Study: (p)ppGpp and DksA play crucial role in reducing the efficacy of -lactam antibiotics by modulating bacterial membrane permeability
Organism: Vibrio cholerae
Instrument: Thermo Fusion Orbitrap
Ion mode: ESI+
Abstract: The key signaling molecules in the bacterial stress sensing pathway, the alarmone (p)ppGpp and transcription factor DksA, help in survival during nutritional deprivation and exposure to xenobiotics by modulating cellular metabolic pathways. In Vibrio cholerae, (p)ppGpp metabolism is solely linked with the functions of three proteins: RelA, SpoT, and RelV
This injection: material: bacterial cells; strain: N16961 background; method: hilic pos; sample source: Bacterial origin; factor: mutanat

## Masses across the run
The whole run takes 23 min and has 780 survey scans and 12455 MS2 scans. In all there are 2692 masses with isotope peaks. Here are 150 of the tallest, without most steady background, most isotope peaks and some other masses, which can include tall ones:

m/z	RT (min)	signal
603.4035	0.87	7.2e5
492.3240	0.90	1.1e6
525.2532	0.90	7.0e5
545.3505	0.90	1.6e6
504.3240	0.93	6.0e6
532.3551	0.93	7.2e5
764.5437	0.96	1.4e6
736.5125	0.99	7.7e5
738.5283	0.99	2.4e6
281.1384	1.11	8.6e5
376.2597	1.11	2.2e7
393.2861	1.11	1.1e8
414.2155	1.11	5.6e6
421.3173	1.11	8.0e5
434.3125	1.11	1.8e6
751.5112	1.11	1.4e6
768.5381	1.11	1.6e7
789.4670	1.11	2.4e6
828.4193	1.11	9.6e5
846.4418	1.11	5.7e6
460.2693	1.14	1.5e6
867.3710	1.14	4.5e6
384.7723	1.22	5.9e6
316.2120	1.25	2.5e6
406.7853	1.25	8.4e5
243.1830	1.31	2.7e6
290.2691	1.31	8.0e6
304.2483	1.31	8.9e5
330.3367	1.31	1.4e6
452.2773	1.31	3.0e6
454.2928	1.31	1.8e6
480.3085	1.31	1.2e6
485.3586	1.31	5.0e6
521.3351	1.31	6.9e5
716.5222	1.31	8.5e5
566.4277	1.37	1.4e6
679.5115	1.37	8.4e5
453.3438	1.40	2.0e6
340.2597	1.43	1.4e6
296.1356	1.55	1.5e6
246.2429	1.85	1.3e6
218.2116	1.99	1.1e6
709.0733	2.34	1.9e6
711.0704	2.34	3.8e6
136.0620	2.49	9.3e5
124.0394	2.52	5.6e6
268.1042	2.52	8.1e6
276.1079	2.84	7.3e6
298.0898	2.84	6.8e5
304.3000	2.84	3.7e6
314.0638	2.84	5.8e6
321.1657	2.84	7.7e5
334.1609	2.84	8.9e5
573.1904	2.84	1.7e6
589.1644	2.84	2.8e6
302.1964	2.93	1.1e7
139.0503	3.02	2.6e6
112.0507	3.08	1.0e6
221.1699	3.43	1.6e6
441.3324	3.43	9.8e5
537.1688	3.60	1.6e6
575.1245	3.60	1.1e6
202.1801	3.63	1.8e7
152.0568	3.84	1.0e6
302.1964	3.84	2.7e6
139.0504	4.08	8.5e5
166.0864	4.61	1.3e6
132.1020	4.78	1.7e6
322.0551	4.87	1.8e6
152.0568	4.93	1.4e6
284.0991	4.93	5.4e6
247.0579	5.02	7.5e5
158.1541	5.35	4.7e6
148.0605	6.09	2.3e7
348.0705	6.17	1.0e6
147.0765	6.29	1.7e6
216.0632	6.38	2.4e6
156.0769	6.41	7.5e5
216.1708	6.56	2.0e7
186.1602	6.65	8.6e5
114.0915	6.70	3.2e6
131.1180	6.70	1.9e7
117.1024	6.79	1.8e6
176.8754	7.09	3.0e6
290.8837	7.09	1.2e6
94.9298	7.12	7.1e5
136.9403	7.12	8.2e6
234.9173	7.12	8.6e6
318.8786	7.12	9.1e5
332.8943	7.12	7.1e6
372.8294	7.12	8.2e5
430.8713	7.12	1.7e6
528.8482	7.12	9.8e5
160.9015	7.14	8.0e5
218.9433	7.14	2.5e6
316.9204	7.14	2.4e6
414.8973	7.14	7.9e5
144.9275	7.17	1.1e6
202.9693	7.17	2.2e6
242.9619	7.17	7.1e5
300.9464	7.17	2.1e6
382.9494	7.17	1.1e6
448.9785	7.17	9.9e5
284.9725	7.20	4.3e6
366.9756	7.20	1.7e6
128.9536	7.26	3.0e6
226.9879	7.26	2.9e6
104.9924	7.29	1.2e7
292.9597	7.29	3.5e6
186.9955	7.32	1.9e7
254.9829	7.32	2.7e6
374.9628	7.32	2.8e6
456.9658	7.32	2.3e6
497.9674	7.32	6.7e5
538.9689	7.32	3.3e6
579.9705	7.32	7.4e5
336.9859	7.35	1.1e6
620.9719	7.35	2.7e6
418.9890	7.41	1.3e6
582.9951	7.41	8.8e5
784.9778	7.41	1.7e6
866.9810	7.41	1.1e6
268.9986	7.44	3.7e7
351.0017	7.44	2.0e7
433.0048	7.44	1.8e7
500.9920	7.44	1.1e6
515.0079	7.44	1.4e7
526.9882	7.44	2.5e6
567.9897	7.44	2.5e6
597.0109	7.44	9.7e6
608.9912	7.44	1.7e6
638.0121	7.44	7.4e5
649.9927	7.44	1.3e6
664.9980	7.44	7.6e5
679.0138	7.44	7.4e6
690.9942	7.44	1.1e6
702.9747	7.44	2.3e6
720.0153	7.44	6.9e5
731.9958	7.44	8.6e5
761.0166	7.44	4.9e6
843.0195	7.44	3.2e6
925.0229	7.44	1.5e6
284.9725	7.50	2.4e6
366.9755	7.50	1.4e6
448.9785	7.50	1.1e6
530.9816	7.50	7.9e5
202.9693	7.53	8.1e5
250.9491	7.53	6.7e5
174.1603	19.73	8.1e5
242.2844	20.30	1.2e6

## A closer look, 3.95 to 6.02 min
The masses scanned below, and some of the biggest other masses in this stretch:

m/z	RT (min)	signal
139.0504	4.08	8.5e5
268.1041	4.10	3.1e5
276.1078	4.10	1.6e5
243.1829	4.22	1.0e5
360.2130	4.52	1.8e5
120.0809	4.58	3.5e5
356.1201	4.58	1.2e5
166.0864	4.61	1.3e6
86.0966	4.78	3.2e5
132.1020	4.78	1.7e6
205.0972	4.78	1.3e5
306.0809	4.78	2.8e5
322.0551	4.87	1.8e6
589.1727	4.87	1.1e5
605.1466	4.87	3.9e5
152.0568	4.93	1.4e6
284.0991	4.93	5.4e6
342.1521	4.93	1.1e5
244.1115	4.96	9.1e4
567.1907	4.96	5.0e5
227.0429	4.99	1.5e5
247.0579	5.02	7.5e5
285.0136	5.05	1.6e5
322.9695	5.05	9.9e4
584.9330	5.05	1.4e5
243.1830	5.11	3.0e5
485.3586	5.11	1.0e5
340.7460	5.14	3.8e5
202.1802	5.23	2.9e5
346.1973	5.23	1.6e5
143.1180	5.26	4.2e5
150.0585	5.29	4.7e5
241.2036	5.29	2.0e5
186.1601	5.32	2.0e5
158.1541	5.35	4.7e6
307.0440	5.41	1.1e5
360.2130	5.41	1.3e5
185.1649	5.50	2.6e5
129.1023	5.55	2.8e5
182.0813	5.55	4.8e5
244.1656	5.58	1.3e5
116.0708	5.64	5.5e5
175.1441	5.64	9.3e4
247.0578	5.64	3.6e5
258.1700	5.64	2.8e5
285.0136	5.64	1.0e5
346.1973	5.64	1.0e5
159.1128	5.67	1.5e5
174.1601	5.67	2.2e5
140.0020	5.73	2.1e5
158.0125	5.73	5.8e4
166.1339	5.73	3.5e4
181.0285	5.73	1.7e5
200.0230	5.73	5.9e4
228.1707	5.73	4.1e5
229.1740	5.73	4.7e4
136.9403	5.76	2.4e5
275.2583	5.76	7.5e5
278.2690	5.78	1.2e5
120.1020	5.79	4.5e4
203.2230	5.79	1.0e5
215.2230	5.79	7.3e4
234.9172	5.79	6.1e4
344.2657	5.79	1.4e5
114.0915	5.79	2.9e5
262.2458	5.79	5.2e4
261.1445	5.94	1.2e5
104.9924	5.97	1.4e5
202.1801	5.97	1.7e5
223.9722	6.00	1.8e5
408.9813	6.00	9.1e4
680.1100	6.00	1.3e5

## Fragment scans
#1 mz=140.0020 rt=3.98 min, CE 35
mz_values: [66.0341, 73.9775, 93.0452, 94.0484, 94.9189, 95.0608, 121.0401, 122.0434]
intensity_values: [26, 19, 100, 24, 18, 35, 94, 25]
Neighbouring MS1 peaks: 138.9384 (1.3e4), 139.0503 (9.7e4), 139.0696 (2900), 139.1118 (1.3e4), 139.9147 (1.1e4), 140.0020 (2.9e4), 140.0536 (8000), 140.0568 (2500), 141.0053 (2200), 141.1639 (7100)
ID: No formula scored well. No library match.

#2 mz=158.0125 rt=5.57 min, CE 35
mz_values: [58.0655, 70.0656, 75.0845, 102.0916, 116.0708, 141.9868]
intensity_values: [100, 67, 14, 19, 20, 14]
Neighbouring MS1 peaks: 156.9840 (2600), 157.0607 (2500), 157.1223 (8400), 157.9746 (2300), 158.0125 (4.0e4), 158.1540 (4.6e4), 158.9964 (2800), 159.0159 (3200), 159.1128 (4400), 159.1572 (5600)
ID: No formula scored well. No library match. The spectrum may be mixed.

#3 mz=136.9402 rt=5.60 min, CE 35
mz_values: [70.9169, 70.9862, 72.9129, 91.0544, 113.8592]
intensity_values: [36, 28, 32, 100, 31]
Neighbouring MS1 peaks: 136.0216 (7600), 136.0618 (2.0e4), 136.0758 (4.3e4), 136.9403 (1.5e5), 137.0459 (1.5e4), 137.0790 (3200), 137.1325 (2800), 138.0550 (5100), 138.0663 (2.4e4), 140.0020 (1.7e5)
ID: Likely inorganic or metal-containing ion.

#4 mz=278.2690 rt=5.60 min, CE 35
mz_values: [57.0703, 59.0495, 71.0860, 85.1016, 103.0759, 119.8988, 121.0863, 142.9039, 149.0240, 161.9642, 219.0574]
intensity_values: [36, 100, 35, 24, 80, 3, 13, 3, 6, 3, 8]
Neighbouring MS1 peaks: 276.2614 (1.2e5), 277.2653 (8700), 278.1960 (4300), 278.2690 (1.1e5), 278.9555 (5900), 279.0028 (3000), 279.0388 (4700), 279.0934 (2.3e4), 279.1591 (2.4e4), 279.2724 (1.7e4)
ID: Fragment formulas: 103.0759 C5H11O2+, 71.0860 C5H11+, 59.0495 C3H7O+, 57.0703 C4H9+. [M+NH4]+ of C15H32O3; a weak lead is 1-[2-(2-methoxyethoxy)ethoxy]decane, CCCCCCCCCCOCCOCCOC or something close to it. Likely class: Organooxygen compounds.

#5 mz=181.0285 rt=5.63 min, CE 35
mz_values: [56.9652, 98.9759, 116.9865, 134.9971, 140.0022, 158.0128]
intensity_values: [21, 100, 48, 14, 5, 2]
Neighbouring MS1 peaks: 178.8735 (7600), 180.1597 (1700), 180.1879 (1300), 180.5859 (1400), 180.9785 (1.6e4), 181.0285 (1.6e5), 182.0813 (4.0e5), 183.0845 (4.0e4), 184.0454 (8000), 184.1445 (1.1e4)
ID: Likely inorganic or metal-containing ion.

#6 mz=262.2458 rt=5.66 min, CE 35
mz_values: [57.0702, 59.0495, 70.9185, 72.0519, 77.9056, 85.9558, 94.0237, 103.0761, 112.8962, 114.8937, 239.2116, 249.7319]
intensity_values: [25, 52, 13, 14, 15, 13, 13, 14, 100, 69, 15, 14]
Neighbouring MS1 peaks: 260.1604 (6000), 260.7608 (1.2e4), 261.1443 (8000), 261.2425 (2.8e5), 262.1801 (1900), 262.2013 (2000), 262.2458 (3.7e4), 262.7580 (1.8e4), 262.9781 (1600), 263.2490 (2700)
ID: Ion formula C15H33O3+; adduct and structure open. The selected precursor is its M+1 isotope peak.

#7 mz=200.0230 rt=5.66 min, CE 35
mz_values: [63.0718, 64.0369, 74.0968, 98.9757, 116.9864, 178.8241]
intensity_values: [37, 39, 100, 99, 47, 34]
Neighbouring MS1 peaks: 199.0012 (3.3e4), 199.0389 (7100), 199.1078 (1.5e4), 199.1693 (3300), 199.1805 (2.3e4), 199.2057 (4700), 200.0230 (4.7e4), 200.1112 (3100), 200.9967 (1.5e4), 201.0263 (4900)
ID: Likely inorganic or metal-containing ion. A better scan would help confirm this.

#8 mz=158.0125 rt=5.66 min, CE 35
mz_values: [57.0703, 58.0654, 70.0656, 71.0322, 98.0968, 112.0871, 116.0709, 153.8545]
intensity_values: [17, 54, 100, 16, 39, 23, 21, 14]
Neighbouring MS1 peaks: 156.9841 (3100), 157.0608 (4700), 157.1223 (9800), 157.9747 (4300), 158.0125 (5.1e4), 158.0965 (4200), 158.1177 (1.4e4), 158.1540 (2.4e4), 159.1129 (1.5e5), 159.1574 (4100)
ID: No formula scored well. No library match.

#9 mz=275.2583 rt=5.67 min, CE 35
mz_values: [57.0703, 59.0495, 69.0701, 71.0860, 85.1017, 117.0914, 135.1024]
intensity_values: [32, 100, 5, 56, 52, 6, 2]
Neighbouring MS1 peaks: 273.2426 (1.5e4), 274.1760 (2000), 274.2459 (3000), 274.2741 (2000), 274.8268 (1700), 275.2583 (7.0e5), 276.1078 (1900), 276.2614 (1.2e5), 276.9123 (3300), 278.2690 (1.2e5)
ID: C16H35O3+; most likely C16H34O3 as [M+H]+. No structure assigned.
Candidates for C16H34O3 [M+H]+, with the chance of each:
  1-(1-decoxypropan-2-yloxy)propan-2-ol, CCCCCCCCCCOCC(C)OCC(C)O, p=0.11
  CC(C)CCCC(C)CCOCC(C)OCC(C)O (in silico), p=0.08
  other, p=0.81

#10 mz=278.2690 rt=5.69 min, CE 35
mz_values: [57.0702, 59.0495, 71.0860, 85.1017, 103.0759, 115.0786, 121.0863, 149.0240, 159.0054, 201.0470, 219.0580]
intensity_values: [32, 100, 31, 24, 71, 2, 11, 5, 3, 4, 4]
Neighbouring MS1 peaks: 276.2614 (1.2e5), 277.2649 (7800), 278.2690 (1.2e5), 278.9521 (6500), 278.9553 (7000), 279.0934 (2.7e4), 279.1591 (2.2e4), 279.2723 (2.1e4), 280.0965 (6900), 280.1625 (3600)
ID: Assigned product ions: 103.0759 C5H11O2+, 71.0860 C5H11+, 59.0495 C3H7O+, 57.0702 C4H9+. [M+NH4]+ of C15H32O3; a weak lead is 1-[2-(2-methoxyethoxy)ethoxy]decane, CCCCCCCCCCOCCOCCOC or something close to it. Likely class: Organooxygen compounds.

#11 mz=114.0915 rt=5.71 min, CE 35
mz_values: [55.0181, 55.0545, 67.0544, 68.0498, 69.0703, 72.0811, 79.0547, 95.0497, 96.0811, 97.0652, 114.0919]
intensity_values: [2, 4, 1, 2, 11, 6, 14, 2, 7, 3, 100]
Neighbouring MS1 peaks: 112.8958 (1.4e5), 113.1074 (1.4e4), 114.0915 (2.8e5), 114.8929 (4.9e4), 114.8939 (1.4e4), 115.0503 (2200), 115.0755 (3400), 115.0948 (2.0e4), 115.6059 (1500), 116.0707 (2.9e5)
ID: Assigned product ions: 79.0547 C6H7+, 69.0703 C5H9+. Ion formula C6H12NO+; adduct and structure open.

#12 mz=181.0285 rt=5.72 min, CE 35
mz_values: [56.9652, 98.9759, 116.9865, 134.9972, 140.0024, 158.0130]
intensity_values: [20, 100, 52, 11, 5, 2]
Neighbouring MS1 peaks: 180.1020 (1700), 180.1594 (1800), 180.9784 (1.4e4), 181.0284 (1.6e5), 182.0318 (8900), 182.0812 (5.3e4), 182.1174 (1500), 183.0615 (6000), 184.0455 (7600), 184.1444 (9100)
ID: Likely inorganic or metal-containing ion.

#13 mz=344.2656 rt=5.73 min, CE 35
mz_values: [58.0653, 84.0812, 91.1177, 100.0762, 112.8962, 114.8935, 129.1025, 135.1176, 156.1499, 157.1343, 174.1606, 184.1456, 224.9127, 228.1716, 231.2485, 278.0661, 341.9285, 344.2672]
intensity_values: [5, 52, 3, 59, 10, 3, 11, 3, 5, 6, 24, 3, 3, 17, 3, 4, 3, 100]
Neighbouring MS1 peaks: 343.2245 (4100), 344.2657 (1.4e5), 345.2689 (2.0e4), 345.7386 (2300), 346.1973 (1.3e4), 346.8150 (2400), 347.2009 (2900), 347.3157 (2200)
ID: No formula scored well. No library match.

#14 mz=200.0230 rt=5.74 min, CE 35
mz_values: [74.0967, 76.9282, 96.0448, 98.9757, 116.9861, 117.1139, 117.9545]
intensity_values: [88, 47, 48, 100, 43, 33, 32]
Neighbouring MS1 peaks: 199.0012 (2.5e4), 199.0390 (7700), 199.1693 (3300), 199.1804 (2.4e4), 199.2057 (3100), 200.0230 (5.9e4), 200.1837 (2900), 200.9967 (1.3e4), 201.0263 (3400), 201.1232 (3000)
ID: Likely inorganic or metal-containing ion.

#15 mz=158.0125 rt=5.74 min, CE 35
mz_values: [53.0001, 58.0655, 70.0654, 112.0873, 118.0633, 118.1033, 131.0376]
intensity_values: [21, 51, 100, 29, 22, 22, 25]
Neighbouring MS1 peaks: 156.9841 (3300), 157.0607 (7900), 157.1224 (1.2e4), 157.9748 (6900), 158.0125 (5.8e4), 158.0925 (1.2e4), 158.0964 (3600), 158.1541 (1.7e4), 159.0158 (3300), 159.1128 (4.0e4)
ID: No formula scored well. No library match.

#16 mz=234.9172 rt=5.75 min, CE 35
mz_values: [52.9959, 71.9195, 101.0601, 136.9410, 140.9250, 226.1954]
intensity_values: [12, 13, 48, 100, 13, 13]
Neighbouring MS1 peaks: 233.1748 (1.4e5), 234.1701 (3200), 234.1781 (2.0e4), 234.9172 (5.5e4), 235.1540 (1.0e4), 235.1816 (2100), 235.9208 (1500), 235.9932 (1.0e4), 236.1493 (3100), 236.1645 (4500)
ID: Neutral losses: H3PO4 to 136.9410. No formula scored well. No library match.

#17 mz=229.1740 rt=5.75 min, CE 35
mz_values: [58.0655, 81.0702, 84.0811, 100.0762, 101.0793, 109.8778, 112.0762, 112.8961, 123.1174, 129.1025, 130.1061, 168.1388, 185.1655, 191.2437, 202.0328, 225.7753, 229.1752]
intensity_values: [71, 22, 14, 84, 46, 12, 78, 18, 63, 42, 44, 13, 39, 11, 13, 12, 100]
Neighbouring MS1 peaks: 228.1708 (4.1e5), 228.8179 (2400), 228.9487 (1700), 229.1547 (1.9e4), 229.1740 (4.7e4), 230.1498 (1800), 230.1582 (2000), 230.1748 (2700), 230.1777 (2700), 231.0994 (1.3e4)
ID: No formula scored well. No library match.

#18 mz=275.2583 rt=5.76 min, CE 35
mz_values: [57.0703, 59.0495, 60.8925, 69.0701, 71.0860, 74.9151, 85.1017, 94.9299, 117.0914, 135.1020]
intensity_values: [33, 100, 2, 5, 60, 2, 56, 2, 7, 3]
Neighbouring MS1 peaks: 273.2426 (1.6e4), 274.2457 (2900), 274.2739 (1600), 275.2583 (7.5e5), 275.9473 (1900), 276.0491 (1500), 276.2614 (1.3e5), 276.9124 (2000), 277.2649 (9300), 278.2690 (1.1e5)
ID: Fragment formulas: 85.1017 C6H13+, 71.0860 C5H11+, 59.0495 C3H7O+, 57.0703 C4H9+. C16H35O3+; most likely C16H34O3 as [M+H]+. No structure assigned.
Candidates for C16H34O3 [M+H]+, with the chance of each:
  1-(1-decoxypropan-2-yloxy)propan-2-ol, CCCCCCCCCCOCC(C)OCC(C)O, p=0.11
  CC(C)CCCC(C)CCOCC(C)OCC(C)O (in silico), p=0.08
  other, p=0.81

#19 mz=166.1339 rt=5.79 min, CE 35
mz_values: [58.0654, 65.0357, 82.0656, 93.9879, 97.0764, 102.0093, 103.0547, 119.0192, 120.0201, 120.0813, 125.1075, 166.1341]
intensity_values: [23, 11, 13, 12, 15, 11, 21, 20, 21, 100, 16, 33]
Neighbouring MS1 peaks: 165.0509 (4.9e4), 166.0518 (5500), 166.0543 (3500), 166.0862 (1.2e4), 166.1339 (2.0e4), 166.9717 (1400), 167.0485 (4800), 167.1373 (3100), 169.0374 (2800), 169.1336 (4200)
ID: Peaks explained: 125.1075 C7H13N2+, 120.0813 C8H10N+, 58.0654 C3H8N+. Ion formula C9H16N3+; adduct and structure open.

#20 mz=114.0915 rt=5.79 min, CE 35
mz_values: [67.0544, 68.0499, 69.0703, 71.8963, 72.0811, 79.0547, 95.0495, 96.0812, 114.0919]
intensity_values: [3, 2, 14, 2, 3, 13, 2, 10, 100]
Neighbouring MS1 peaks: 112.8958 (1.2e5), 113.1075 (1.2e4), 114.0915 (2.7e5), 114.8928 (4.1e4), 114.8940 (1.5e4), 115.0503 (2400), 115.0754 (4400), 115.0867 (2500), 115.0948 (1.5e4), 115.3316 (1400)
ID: Peaks explained: 96.0812 C6H10N+, 79.0547 C6H7+, 72.0811 C4H10N+, 69.0703 C5H9+, 68.0499 C4H6N+, 67.0544 C5H7+. Ion formula C6H12NO+; adduct and structure open.

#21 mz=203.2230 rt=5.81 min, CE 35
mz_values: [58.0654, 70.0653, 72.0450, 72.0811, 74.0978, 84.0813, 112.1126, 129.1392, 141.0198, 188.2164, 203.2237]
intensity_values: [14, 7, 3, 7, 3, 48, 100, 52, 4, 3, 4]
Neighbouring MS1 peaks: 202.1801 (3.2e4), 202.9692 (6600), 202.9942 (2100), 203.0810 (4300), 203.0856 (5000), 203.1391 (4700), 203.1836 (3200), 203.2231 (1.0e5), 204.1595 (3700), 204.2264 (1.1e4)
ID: Peaks explained: 129.1392 C7H17N2+, 84.0813 C5H10N+, 58.0654 C3H8N+. C10H26N4, seen as [M+H]+. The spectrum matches Spermine, NCCCNCCCCNCCCN (MSI level 2). Regioisomers cannot be ruled out by MS2. Class: Organonitrogen compounds.

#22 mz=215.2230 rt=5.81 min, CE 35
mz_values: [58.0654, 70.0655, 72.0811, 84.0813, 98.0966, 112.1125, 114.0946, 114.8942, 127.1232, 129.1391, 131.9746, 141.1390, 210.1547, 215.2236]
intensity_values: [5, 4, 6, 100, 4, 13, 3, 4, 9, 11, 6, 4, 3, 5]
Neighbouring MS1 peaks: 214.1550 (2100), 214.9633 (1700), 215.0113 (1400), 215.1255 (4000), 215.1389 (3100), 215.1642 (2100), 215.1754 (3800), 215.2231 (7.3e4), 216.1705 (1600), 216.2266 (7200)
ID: Assigned product ions: 129.1391 C7H17N2+, 127.1232 C7H15N2+, 112.1125 C7H14N+, 84.0813 C5H10N+. C11H27N4+; most likely C11H26N4 as [M+H]+. No structure assigned. Likely class: Organonitrogen compounds.
Candidates for C11H26N4 [M+H]+, with the chance of each:
  C=NCCCNCCCCNCCCN, p=0.23
  1,4,8,12-tetrazacyclopentadecane, C1CNCCCNCCNCCCNC1, p=0.06
  1,4,7,11-tetrazacyclopentadecane, C1CCNCCNCCNCCCNC1, p=0.04
  other, p=0.67

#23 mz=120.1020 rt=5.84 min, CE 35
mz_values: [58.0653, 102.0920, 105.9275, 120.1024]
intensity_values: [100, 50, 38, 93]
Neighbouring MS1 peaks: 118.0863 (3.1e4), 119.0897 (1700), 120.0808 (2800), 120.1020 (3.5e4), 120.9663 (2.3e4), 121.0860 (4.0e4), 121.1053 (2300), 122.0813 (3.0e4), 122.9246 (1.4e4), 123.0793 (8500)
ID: Neutral losses: H2O to 102.0920. Assigned product ions: 102.0920 C5H12NO+, 58.0653 C3H8N+. C5H14NO2+; most likely C5H13NO2 as [M+H]+. No structure assigned.
Candidates for C5H13NO2 [M+H]+, with the chance of each:
  Methyldiethanolamine, CN(CCO)CCO, p=0.35
  3-(dimethylamino)propane-1,2-diol, CN(C)CC(O)CO, p=0.07
  1-[(2R)-2-aminopropoxy]ethanol, CC(N)COC(C)O, p=0.07
  other, p=0.51

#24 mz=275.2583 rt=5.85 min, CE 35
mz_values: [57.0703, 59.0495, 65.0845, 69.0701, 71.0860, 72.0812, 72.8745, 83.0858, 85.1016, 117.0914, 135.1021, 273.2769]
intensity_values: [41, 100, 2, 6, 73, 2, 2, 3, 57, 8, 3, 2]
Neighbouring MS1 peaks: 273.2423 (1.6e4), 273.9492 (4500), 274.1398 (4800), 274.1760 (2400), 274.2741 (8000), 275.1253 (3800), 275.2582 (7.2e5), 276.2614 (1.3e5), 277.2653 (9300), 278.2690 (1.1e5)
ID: Peaks explained: 117.0914 C6H13O2+, 85.1016 C6H13+, 71.0860 C5H11+, 69.0701 C5H9+, 59.0495 C3H7O+, 57.0703 C4H9+. C16H35O3+; most likely C16H34O3 as [M+H]+. No structure assigned.
Candidates for C16H34O3 [M+H]+, with the chance of each:
  1-(1-decoxypropan-2-yloxy)propan-2-ol, CCCCCCCCCCOCC(C)OCC(C)O, p=0.11
  CC(C)CCCC(C)CCOCC(C)OCC(C)O (in silico), p=0.08
  other, p=0.81

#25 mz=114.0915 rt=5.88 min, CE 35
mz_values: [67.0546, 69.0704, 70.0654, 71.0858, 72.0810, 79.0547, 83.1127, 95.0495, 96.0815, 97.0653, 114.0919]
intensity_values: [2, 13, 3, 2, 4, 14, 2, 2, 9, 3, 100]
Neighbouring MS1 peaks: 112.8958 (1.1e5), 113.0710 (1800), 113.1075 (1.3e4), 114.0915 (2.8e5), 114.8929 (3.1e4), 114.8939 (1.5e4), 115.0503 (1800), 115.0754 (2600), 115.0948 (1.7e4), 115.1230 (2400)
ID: Assigned ions: 96.0815 C6H10N+, 79.0547 C6H7+, 69.0704 C5H9+. Ion formula C6H12NO+; adduct and structure open.

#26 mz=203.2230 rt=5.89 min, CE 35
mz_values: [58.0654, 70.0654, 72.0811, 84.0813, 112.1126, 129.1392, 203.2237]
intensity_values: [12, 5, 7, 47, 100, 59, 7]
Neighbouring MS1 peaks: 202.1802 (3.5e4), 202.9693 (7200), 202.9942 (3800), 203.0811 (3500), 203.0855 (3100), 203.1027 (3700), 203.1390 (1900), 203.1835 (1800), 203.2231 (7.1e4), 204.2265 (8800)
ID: Peaks explained: 129.1392 C7H17N2+, 84.0813 C5H10N+, 72.0811 C4H10N+, 58.0654 C3H8N+. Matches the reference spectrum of Spermine. Formula C10H26N4, ion [M+H]+, structure C(CN)CNCCCCNCCCN.

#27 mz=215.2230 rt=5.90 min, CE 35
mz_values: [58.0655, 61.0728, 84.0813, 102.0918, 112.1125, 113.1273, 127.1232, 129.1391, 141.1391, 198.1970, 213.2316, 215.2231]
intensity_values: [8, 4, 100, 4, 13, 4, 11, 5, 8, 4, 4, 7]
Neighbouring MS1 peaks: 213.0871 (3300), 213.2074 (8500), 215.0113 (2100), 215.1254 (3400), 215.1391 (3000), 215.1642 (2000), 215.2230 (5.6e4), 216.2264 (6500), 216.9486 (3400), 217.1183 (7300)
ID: Assigned ions: 141.1391 C8H17N2+, 129.1391 C7H17N2+, 127.1232 C7H15N2+, 112.1125 C7H14N+, 84.0813 C5H10N+, 58.0655 C3H8N+. C11H27N4+; most likely C11H26N4 as [M+H]+. No structure assigned. Likely class: Organonitrogen compounds.
Candidates for C11H26N4 [M+H]+, with the chance of each:
  C=NCCCNCCCCNCCCN, p=0.23
  1,4,8,12-tetrazacyclopentadecane, C1CNCCCNCCNCCCNC1, p=0.06
  1,4,7,11-tetrazacyclopentadecane, C1CCNCCNCCNCCCNC1, p=0.04
  other, p=0.67

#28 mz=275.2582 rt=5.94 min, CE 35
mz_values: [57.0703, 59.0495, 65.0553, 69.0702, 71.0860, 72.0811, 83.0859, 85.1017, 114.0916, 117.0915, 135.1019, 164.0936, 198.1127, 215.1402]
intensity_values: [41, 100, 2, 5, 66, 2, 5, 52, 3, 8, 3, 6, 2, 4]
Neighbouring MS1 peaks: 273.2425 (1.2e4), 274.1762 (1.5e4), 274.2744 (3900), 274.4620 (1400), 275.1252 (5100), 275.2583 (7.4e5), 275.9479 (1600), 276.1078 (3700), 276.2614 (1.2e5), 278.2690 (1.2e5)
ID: Peaks explained: 117.0915 C6H13O2+, 85.1017 C6H13+, 71.0860 C5H11+, 69.0702 C5H9+, 59.0495 C3H7O+, 57.0703 C4H9+. C16H35O3+; most likely C16H34O3 as [M+H]+. No structure assigned.
Candidates for C16H34O3 [M+H]+, with the chance of each:
  1-(1-decoxypropan-2-yloxy)propan-2-ol, CCCCCCCCCCOCC(C)OCC(C)O, p=0.11
  CC(C)CCCC(C)CCOCC(C)OCC(C)O (in silico), p=0.08
  other, p=0.81

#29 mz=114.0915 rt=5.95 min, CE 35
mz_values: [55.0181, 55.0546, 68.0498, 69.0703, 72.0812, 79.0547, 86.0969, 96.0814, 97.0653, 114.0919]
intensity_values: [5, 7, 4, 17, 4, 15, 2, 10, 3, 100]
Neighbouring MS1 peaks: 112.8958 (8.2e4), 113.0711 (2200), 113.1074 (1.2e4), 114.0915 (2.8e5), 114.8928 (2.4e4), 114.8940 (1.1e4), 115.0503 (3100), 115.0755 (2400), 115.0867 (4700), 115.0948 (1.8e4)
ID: Fragments: 96.0814 C6H10N+, 79.0547 C6H7+, 72.0812 C4H10N+, 69.0703 C5H9+, 55.0546 C4H7+, 55.0181 C3H3O+. Ion formula C6H12NO+; adduct and structure open.

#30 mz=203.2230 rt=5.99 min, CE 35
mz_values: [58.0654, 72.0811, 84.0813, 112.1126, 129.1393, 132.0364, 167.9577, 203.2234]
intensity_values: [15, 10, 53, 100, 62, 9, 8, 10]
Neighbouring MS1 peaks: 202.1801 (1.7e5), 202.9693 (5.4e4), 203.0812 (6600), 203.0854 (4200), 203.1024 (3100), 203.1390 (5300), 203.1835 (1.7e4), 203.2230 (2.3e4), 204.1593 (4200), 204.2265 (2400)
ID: Assigned ions: 129.1393 C7H17N2+, 84.0813 C5H10N+, 72.0811 C4H10N+, 58.0654 C3H8N+. [M+H]+ of Spermine (C10H26N4); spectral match. NCCCNCCCCNCCCN Isomers are not excluded. (Organonitrogen compounds)

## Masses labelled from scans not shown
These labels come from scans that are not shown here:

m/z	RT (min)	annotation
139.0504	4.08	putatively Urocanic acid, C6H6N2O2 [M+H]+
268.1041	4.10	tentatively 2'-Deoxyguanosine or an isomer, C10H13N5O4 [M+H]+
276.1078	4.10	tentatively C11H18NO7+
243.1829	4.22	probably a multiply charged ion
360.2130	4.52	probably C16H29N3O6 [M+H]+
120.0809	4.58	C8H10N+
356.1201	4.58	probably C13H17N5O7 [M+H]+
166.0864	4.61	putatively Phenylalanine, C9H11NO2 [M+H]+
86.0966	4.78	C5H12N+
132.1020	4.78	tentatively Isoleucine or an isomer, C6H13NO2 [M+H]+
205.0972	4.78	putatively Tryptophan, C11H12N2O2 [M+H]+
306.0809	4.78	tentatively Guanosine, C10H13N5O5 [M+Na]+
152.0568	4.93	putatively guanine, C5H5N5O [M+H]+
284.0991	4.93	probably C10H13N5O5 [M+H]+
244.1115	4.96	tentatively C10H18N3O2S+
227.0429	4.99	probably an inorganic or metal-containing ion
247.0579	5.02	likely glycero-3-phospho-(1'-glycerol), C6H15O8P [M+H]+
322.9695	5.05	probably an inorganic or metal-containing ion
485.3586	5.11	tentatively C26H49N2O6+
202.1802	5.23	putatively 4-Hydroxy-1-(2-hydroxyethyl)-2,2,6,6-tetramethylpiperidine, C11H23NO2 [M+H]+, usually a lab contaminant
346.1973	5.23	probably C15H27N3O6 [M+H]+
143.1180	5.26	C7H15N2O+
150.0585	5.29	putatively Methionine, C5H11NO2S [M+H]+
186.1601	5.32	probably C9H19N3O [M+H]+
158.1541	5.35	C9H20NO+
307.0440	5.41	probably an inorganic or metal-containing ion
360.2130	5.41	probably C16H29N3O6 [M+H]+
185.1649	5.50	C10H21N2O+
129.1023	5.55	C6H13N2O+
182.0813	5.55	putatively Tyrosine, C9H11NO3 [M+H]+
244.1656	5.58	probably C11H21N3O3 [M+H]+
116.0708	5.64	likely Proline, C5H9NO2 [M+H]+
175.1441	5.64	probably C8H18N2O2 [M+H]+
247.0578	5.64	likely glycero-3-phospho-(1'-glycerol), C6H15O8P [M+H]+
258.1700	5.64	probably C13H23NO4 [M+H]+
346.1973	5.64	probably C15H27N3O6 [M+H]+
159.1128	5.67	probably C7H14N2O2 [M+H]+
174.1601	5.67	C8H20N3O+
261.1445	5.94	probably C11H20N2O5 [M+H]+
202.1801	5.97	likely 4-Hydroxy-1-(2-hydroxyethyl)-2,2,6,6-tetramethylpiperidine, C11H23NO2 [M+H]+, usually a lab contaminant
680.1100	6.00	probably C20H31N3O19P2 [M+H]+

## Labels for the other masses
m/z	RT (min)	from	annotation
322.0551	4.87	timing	probably [M+K]+ of the molecule that gives 306.0809 (tentatively Guanosine)
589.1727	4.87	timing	probably [2M+Na]+ of the molecule that gives 306.0809 (tentatively Guanosine)
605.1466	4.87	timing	probably [2M+K]+ of the molecule that gives 306.0809 (tentatively Guanosine)
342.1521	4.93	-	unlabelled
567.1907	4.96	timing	probably [2M+H]+ of the molecule that gives 284.0991 (C10H13N5O5)
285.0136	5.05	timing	probably [M+K]+ of the molecule that gives 247.0579 (likely glycero-3-phospho-(1'-glycerol))
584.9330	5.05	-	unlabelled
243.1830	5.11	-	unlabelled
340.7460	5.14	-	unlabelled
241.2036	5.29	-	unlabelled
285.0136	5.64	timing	probably [M+K]+ of the molecule that gives 247.0578 (likely glycero-3-phospho-(1'-glycerol))
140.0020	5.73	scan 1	unlabelled
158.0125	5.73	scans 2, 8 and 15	unlabelled
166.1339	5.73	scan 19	C9H16N3+
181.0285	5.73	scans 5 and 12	probably an inorganic or metal-containing ion
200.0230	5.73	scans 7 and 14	probably an inorganic or metal-containing ion
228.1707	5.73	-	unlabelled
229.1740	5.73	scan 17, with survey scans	probably an isotope peak of 228.1707
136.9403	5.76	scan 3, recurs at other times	probably an inorganic or metal-containing ion (perhaps background, or a peak's tail)
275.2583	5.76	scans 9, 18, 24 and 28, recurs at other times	probably C16H34O3 [M+H]+ (perhaps background, or a peak's tail)
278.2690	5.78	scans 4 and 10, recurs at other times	tentatively 1-[2-(2-methoxyethoxy)ethoxy]decane or an isomer, C15H32O3 [M+NH4]+, usually a lab contaminant (perhaps background, or a peak's tail)
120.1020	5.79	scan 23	probably C5H13NO2 [M+H]+
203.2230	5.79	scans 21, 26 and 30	putatively Spermine, C10H26N4 [M+H]+
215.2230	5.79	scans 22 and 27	probably C11H26N4 [M+H]+
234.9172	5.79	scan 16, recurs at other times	unlabelled (perhaps background, or a peak's tail)
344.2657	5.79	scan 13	unlabelled
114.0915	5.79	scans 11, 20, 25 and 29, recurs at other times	C6H12NO+ (perhaps background, or a peak's tail)
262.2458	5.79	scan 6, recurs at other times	perhaps an isotope peak of C15H33O3+ (perhaps background, or a peak's tail)
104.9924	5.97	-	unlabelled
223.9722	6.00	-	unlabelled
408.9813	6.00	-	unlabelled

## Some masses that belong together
- At 4.78 min, 4 masses probably come from one molecule, tentatively Guanosine (C10H13N5O5): 306.0809 [M+Na]+, 322.0551 [M+K]+, 589.1727 [2M+Na]+ and 605.1466 [2M+K]+.
- At 4.93 min, 2 masses probably come from one molecule, C10H13N5O5: 284.0991 [M+H]+ and 567.1907 [2M+H]+.
- At 5.02 min, 2 masses probably come from one molecule, likely glycero-3-phospho-(1'-glycerol) (C6H15O8P): 247.0579 [M+H]+ and 285.0136 [M+K]+.
- At 5.64 min, 2 masses probably come from one molecule, likely glycero-3-phospho-(1'-glycerol) (C6H15O8P): 247.0578 [M+H]+ and 285.0136 [M+K]+.